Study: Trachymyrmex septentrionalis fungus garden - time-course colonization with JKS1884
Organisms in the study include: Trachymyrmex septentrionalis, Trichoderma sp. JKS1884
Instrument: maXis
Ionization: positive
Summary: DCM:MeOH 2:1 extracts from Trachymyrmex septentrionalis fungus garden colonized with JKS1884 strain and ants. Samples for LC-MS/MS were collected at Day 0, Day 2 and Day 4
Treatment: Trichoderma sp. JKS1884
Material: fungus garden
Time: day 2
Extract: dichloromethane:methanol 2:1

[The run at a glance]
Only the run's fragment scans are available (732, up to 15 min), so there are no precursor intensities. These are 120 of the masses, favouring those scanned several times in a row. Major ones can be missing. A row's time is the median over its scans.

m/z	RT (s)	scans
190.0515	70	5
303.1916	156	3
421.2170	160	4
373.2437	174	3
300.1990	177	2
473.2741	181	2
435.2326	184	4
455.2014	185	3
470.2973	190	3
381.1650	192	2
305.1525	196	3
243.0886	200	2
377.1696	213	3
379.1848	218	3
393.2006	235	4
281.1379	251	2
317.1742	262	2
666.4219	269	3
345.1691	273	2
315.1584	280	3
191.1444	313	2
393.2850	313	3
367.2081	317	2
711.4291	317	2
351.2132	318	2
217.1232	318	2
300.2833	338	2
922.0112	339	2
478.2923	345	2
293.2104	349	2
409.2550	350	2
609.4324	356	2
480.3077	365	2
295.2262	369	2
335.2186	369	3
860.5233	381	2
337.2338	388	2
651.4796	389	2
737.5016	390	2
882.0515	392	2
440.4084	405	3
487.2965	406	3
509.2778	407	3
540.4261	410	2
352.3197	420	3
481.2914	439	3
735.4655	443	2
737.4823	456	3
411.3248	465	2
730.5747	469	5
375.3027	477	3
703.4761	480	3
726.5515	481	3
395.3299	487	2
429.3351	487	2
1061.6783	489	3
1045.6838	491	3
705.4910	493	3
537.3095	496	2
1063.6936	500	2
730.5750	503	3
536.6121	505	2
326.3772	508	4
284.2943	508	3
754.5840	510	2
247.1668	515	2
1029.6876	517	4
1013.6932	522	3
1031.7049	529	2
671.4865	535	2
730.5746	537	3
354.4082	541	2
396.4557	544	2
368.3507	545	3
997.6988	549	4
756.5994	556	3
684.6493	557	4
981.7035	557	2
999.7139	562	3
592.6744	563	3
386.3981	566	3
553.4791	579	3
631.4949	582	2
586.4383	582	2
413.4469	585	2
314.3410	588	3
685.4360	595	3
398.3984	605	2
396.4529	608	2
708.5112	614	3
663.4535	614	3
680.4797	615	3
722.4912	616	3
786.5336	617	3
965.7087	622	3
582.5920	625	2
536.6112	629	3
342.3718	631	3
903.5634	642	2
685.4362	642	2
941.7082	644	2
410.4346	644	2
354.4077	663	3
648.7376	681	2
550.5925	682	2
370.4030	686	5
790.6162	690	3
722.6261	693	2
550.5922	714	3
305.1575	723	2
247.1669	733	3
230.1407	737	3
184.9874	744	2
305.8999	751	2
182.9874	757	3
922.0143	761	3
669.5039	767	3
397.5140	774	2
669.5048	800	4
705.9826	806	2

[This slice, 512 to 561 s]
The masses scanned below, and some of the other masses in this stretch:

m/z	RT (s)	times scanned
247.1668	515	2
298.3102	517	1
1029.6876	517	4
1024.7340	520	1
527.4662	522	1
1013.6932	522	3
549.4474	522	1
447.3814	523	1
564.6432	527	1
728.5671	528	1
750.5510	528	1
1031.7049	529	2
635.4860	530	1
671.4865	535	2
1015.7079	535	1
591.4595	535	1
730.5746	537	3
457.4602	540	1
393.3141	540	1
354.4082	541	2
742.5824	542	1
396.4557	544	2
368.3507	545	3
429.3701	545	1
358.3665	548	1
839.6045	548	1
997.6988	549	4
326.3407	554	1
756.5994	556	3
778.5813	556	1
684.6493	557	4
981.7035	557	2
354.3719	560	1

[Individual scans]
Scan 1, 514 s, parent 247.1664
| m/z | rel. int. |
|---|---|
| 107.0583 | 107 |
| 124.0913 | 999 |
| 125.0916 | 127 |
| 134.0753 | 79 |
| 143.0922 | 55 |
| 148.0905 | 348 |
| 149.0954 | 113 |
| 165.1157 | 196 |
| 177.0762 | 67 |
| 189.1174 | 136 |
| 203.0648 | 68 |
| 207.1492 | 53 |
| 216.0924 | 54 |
The ion is C12H19N6+. A better scan would help confirm this. Much of the strong signal is not assigned to this ion.

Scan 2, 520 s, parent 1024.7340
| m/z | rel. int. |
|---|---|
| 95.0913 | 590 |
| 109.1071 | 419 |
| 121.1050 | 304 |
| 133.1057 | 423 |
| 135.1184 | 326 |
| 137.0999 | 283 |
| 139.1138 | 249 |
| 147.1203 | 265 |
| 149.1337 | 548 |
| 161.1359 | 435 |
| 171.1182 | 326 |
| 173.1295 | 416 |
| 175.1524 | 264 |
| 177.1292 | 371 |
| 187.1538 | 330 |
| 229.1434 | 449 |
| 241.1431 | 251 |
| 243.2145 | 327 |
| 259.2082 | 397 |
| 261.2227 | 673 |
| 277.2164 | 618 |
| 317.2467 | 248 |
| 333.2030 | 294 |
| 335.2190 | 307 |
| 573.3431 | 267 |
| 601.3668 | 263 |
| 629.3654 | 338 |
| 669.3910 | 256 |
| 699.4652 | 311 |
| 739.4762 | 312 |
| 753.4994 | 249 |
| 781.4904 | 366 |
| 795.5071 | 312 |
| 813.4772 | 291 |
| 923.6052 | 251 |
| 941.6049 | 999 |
Fragments with one fitting formula: 171.1182 C13H15+, 149.1337 C11H17+, 135.1184 C10H15+. No formula scored well. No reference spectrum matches.

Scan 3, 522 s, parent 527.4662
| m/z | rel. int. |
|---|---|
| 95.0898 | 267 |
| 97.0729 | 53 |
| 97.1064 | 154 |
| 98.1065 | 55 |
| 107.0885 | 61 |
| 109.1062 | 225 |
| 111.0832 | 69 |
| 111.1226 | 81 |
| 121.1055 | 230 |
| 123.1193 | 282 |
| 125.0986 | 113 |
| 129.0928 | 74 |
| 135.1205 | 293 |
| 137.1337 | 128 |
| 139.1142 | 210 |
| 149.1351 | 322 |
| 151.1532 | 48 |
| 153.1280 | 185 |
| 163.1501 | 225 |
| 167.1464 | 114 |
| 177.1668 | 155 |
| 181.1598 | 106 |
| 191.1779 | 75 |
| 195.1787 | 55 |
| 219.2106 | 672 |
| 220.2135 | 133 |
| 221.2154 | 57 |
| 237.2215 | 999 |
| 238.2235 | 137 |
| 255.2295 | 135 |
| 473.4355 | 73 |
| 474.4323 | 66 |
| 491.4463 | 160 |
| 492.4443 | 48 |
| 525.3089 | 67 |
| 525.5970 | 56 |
Best ion formula, uncertain: C32H63O5+. A better scan would help confirm this. Much of the strong signal is not assigned to this ion.

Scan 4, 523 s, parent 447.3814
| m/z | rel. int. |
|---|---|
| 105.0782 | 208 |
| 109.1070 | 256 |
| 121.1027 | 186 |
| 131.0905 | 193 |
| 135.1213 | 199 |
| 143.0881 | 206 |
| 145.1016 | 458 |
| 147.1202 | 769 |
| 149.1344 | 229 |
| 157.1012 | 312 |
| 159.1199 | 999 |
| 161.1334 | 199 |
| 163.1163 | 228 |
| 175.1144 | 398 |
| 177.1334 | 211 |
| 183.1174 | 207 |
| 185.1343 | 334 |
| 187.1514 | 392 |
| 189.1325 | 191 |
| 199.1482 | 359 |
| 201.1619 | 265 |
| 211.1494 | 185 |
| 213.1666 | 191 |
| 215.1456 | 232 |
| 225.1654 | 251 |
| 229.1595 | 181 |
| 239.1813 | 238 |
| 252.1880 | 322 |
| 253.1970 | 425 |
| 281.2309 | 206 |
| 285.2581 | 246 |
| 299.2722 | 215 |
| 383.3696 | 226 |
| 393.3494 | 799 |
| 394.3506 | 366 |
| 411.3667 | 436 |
The ion is C29H51O3+. Another ion of the same compound would help confirm this. Much of the strong signal is not assigned to this ion.

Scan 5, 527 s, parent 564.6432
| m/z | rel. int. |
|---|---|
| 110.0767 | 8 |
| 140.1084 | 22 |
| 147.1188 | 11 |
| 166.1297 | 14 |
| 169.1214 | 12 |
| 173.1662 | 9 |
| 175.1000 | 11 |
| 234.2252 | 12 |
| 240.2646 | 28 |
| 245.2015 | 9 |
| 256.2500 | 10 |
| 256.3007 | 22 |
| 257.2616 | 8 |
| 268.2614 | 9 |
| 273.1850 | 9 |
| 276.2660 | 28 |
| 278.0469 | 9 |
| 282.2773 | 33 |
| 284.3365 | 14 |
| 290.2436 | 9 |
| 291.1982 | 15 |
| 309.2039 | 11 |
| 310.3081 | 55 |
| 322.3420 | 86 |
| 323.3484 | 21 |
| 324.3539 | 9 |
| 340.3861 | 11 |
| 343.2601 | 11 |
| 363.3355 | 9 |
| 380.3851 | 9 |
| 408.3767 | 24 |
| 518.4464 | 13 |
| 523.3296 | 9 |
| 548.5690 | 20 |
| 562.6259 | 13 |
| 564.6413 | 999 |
Fragments with one fitting formula: 173.1662 C9H21N2O+, 140.1084 C8H14NO+. No formula scored well. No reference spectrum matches.

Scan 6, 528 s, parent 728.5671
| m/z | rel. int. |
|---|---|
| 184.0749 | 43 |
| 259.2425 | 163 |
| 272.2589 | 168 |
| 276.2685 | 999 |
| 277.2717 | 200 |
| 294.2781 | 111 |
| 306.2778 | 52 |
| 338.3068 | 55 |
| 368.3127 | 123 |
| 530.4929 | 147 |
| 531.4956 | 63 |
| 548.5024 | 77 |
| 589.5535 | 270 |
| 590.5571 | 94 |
Lipid HexCer 35:2;O3 (C41H77NO9, [M+H]+); chains and positions are not fixed. (p = 0.94).
Fragment ions:
- 338.3068: C21H40NO2+
- 276.2685: C19H34N+
- 272.2589: C16H34NO2+
- 259.2425: C19H31+

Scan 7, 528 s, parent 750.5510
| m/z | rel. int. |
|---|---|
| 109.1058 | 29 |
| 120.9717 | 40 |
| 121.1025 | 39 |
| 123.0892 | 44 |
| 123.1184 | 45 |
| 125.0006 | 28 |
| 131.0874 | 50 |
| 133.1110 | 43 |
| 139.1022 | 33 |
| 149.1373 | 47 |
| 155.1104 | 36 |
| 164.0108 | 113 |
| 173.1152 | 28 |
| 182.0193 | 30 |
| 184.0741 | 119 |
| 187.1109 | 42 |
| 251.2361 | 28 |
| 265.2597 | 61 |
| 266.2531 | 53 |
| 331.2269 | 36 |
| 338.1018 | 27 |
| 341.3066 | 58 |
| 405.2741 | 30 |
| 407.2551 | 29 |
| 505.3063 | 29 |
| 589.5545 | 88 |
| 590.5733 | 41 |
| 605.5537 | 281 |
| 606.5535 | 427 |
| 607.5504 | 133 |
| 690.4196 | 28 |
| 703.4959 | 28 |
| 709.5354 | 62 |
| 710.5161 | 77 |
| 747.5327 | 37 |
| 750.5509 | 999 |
Comes out with scan 6, and the two masses fit one molecule, C41H77NO9, as [M+H]+ there and [M+Na]+ here. That would make the ion C41H77NNaO9+.
Fragment ions:
- 750.5509: precursor
- 341.3066: C21H41O3+
- 251.2361: C15H32NaO+
- 187.1109: C11H16NaO+
- 123.1184: C9H15+
- 121.1025: C9H13+

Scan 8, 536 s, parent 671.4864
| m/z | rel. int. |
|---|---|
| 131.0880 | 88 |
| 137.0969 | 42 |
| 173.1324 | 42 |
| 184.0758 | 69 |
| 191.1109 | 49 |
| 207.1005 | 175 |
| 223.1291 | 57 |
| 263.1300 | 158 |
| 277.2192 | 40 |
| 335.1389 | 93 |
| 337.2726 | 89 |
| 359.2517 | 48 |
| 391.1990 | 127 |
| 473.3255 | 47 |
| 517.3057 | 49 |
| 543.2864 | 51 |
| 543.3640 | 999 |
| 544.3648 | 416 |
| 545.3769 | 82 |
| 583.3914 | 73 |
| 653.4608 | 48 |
Best ion formula, uncertain: C39H68NaO7+. Another ion of the same compound would help confirm this.

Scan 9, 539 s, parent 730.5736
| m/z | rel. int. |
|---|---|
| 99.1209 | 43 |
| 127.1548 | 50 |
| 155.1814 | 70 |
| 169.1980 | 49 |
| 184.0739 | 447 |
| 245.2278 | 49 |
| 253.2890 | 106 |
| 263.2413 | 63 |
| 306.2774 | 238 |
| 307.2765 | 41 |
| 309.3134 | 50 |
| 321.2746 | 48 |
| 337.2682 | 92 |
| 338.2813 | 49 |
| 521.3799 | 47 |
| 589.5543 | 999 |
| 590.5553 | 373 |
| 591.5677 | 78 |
Best ion formula, uncertain: C41H81NO7P+. A better scan would help confirm this. (p = 0.82).
Fragment ions:
- 338.2813: C17H41NO3P+
- 253.2890: C18H37+
- 245.2278: C18H29+
- 184.0739: C5H15NO4P+

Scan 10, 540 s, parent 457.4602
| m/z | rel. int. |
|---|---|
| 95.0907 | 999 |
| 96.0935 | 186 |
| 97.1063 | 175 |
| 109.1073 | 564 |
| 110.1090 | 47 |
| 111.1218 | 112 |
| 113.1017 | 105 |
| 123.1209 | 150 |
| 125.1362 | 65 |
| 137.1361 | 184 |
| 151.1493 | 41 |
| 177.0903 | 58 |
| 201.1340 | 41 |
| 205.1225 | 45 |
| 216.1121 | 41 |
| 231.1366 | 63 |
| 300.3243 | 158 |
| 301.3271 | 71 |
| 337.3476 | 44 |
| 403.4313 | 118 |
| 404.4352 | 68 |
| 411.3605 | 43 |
Likely formula C29H60O3 ([M+H]+, ion C29H61O3+). Much of the strong signal is not assigned to this ion.

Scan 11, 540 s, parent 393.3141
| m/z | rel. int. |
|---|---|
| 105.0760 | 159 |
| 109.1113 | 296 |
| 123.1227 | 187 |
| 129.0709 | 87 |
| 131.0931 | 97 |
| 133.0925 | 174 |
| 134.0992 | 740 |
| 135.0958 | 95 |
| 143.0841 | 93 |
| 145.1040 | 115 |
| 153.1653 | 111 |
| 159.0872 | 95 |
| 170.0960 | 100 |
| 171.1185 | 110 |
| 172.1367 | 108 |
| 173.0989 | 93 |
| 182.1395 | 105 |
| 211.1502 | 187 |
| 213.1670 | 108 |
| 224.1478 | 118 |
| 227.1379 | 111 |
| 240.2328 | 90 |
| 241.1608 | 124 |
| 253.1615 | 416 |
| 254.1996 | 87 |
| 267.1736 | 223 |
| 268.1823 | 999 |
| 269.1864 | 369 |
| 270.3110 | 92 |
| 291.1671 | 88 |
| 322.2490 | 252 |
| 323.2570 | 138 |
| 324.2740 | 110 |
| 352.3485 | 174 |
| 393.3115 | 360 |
Best ion formula, uncertain: C28H41O+. Much of the strong signal is not assigned to this ion.

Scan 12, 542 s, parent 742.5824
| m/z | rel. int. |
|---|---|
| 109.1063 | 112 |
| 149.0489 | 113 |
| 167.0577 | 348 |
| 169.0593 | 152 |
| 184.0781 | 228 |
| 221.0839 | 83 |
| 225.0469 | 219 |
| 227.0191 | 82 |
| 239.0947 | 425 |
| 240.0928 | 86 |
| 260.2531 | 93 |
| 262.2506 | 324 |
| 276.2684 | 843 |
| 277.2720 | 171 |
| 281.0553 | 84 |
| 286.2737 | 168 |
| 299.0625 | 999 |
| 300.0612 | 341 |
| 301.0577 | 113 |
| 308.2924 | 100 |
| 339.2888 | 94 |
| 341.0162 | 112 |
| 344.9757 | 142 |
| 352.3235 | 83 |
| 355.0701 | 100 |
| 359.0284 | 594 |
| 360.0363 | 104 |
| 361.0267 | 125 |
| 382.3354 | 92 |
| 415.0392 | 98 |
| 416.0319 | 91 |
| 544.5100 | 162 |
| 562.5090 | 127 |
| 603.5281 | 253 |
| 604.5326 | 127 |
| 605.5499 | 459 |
The ion is C42H80NO9+.

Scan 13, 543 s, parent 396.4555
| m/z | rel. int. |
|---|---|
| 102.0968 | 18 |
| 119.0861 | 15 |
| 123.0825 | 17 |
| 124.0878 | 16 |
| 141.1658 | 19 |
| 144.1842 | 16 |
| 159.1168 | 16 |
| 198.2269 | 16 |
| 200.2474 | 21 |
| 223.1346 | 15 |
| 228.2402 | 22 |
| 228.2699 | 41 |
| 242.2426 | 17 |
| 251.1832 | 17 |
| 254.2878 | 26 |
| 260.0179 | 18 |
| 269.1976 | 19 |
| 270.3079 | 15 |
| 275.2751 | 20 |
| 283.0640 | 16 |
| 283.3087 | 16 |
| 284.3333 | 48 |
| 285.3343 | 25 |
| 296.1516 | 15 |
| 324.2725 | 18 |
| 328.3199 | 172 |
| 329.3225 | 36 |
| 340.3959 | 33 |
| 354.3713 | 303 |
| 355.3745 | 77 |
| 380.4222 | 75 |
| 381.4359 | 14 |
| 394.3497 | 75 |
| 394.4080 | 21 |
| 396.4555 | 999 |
Best ion formula, uncertain: C27H58N+.

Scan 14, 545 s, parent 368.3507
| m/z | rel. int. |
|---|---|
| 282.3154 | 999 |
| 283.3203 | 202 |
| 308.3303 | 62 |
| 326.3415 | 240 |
The ion is C23H46NO2+. A better scan would help confirm this. (p = 0.92).
Fragment ions:
- 326.3415: C21H44NO+ (C2H2O lost)
- 282.3154: C19H40N+ (C4H6O2 lost)

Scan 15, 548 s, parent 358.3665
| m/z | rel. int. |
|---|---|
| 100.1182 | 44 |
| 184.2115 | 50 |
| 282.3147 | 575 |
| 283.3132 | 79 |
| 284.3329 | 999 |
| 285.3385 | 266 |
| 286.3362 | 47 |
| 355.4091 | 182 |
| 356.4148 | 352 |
The ion is C22H48NO2+. A better scan would help confirm this.

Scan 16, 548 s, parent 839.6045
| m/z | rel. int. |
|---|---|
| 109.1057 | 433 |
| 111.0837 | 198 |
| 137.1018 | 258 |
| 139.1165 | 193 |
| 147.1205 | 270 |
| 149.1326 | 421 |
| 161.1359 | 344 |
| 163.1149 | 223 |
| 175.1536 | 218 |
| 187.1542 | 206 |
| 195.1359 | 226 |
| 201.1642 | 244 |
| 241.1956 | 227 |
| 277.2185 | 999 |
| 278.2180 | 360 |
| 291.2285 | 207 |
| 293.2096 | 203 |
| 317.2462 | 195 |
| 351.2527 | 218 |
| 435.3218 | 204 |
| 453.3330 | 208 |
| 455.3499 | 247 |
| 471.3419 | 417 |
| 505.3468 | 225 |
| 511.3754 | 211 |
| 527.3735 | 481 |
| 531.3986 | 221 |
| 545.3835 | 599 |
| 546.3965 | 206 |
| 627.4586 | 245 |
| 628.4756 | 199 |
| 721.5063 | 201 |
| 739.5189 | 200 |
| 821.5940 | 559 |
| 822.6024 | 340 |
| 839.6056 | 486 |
Fragments with one fitting formula: 149.1326 C11H17+. No formula scored well. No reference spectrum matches.

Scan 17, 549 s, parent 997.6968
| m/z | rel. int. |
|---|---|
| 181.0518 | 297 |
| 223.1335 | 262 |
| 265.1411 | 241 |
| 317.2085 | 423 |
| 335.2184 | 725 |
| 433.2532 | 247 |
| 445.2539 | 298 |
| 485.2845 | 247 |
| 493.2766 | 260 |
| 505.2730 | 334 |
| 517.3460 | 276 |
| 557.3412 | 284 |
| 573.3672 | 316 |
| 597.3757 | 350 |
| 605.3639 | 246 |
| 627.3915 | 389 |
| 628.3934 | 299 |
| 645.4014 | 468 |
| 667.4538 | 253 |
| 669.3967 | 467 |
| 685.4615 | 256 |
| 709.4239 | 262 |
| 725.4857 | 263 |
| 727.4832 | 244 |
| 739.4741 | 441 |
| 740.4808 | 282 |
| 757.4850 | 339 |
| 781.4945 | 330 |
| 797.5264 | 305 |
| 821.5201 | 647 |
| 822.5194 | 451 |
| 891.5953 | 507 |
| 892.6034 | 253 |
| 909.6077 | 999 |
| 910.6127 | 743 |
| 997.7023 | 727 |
Best ion formula, uncertain: C61H99NaO7P+. Another ion of the same compound would help confirm this. (p = 0.71).
Fragment ions:
- 997.7023: precursor
- 797.5264: C49H75NaO5P+
- 781.4945: C48H71NaO5P+
- 727.4832: C45H69NaO4P+
- 573.3672: C32H55NaO5P+
- 317.2085: C18H30NaO3+
- 265.1411: C13H22NaO4+
- 223.1335: C13H19O3+

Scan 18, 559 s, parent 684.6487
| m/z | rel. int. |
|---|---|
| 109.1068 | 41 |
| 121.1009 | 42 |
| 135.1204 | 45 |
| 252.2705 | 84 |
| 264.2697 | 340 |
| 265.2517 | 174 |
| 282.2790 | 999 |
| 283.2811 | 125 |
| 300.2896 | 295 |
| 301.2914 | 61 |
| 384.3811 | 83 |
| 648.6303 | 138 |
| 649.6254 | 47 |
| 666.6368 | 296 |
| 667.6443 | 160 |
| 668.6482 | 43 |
A weak lead: Cer 42:0;O4, C42H85NO5, [M+H]+. (p = 0.53).
Fragment ions:
- 648.6303: C42H82NO3+ (2 H2O lost)
- 300.2896: C18H38NO2+
- 282.2790: C18H36NO+
- 264.2697: C18H34N+
- 252.2705: C17H34N+
- 121.1009: C9H13+

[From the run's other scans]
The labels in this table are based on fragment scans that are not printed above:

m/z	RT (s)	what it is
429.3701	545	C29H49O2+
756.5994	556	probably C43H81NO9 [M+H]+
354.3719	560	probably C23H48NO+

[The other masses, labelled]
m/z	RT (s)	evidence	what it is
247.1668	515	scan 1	probably C12H19N6+ (the spectrum may be mixed)
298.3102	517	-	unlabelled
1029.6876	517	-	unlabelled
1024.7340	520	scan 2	unlabelled
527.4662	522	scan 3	tentatively C32H63O5+ (the spectrum may be mixed)
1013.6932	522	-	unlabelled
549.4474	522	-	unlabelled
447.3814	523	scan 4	probably C29H51O3+ (the spectrum may be mixed)
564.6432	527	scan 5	unlabelled
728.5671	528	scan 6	HexCer 35:2;O3, C41H77NO9 [M+H]+
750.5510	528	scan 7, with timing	probably [M+Na]+ of the molecule that gives 728.5671 (HexCer 35:2;O3)
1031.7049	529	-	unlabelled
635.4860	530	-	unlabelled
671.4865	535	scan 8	tentatively C39H68NaO7+
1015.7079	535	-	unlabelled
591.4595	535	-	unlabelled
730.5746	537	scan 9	tentatively C41H81NO7P+
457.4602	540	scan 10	probably C29H60O3 [M+H]+ (the spectrum may be mixed)
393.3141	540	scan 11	tentatively C28H41O+ (the spectrum may be mixed)
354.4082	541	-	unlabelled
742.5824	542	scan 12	probably C42H80NO9+
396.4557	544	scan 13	tentatively C27H58N+
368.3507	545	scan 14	probably C23H46NO2+
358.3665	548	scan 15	probably C22H48NO2+
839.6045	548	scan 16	unlabelled
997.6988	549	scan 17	tentatively C61H99NaO7P+
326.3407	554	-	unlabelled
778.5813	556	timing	probably [M+Na]+ of the molecule that gives 756.5994 (C43H81NO9)
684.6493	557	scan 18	tentatively Cer 42:0;O4, C42H85NO5 [M+H]+
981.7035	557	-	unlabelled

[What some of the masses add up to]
- At 528 s, 2 masses probably come from one molecule, HexCer 35:2;O3 (C41H77NO9): 728.5671 [M+H]+ and 750.5510 [M+Na]+.
- At 556 s, 2 masses probably come from one molecule, C43H81NO9: 756.5994 [M+H]+ and 778.5813 [M+Na]+.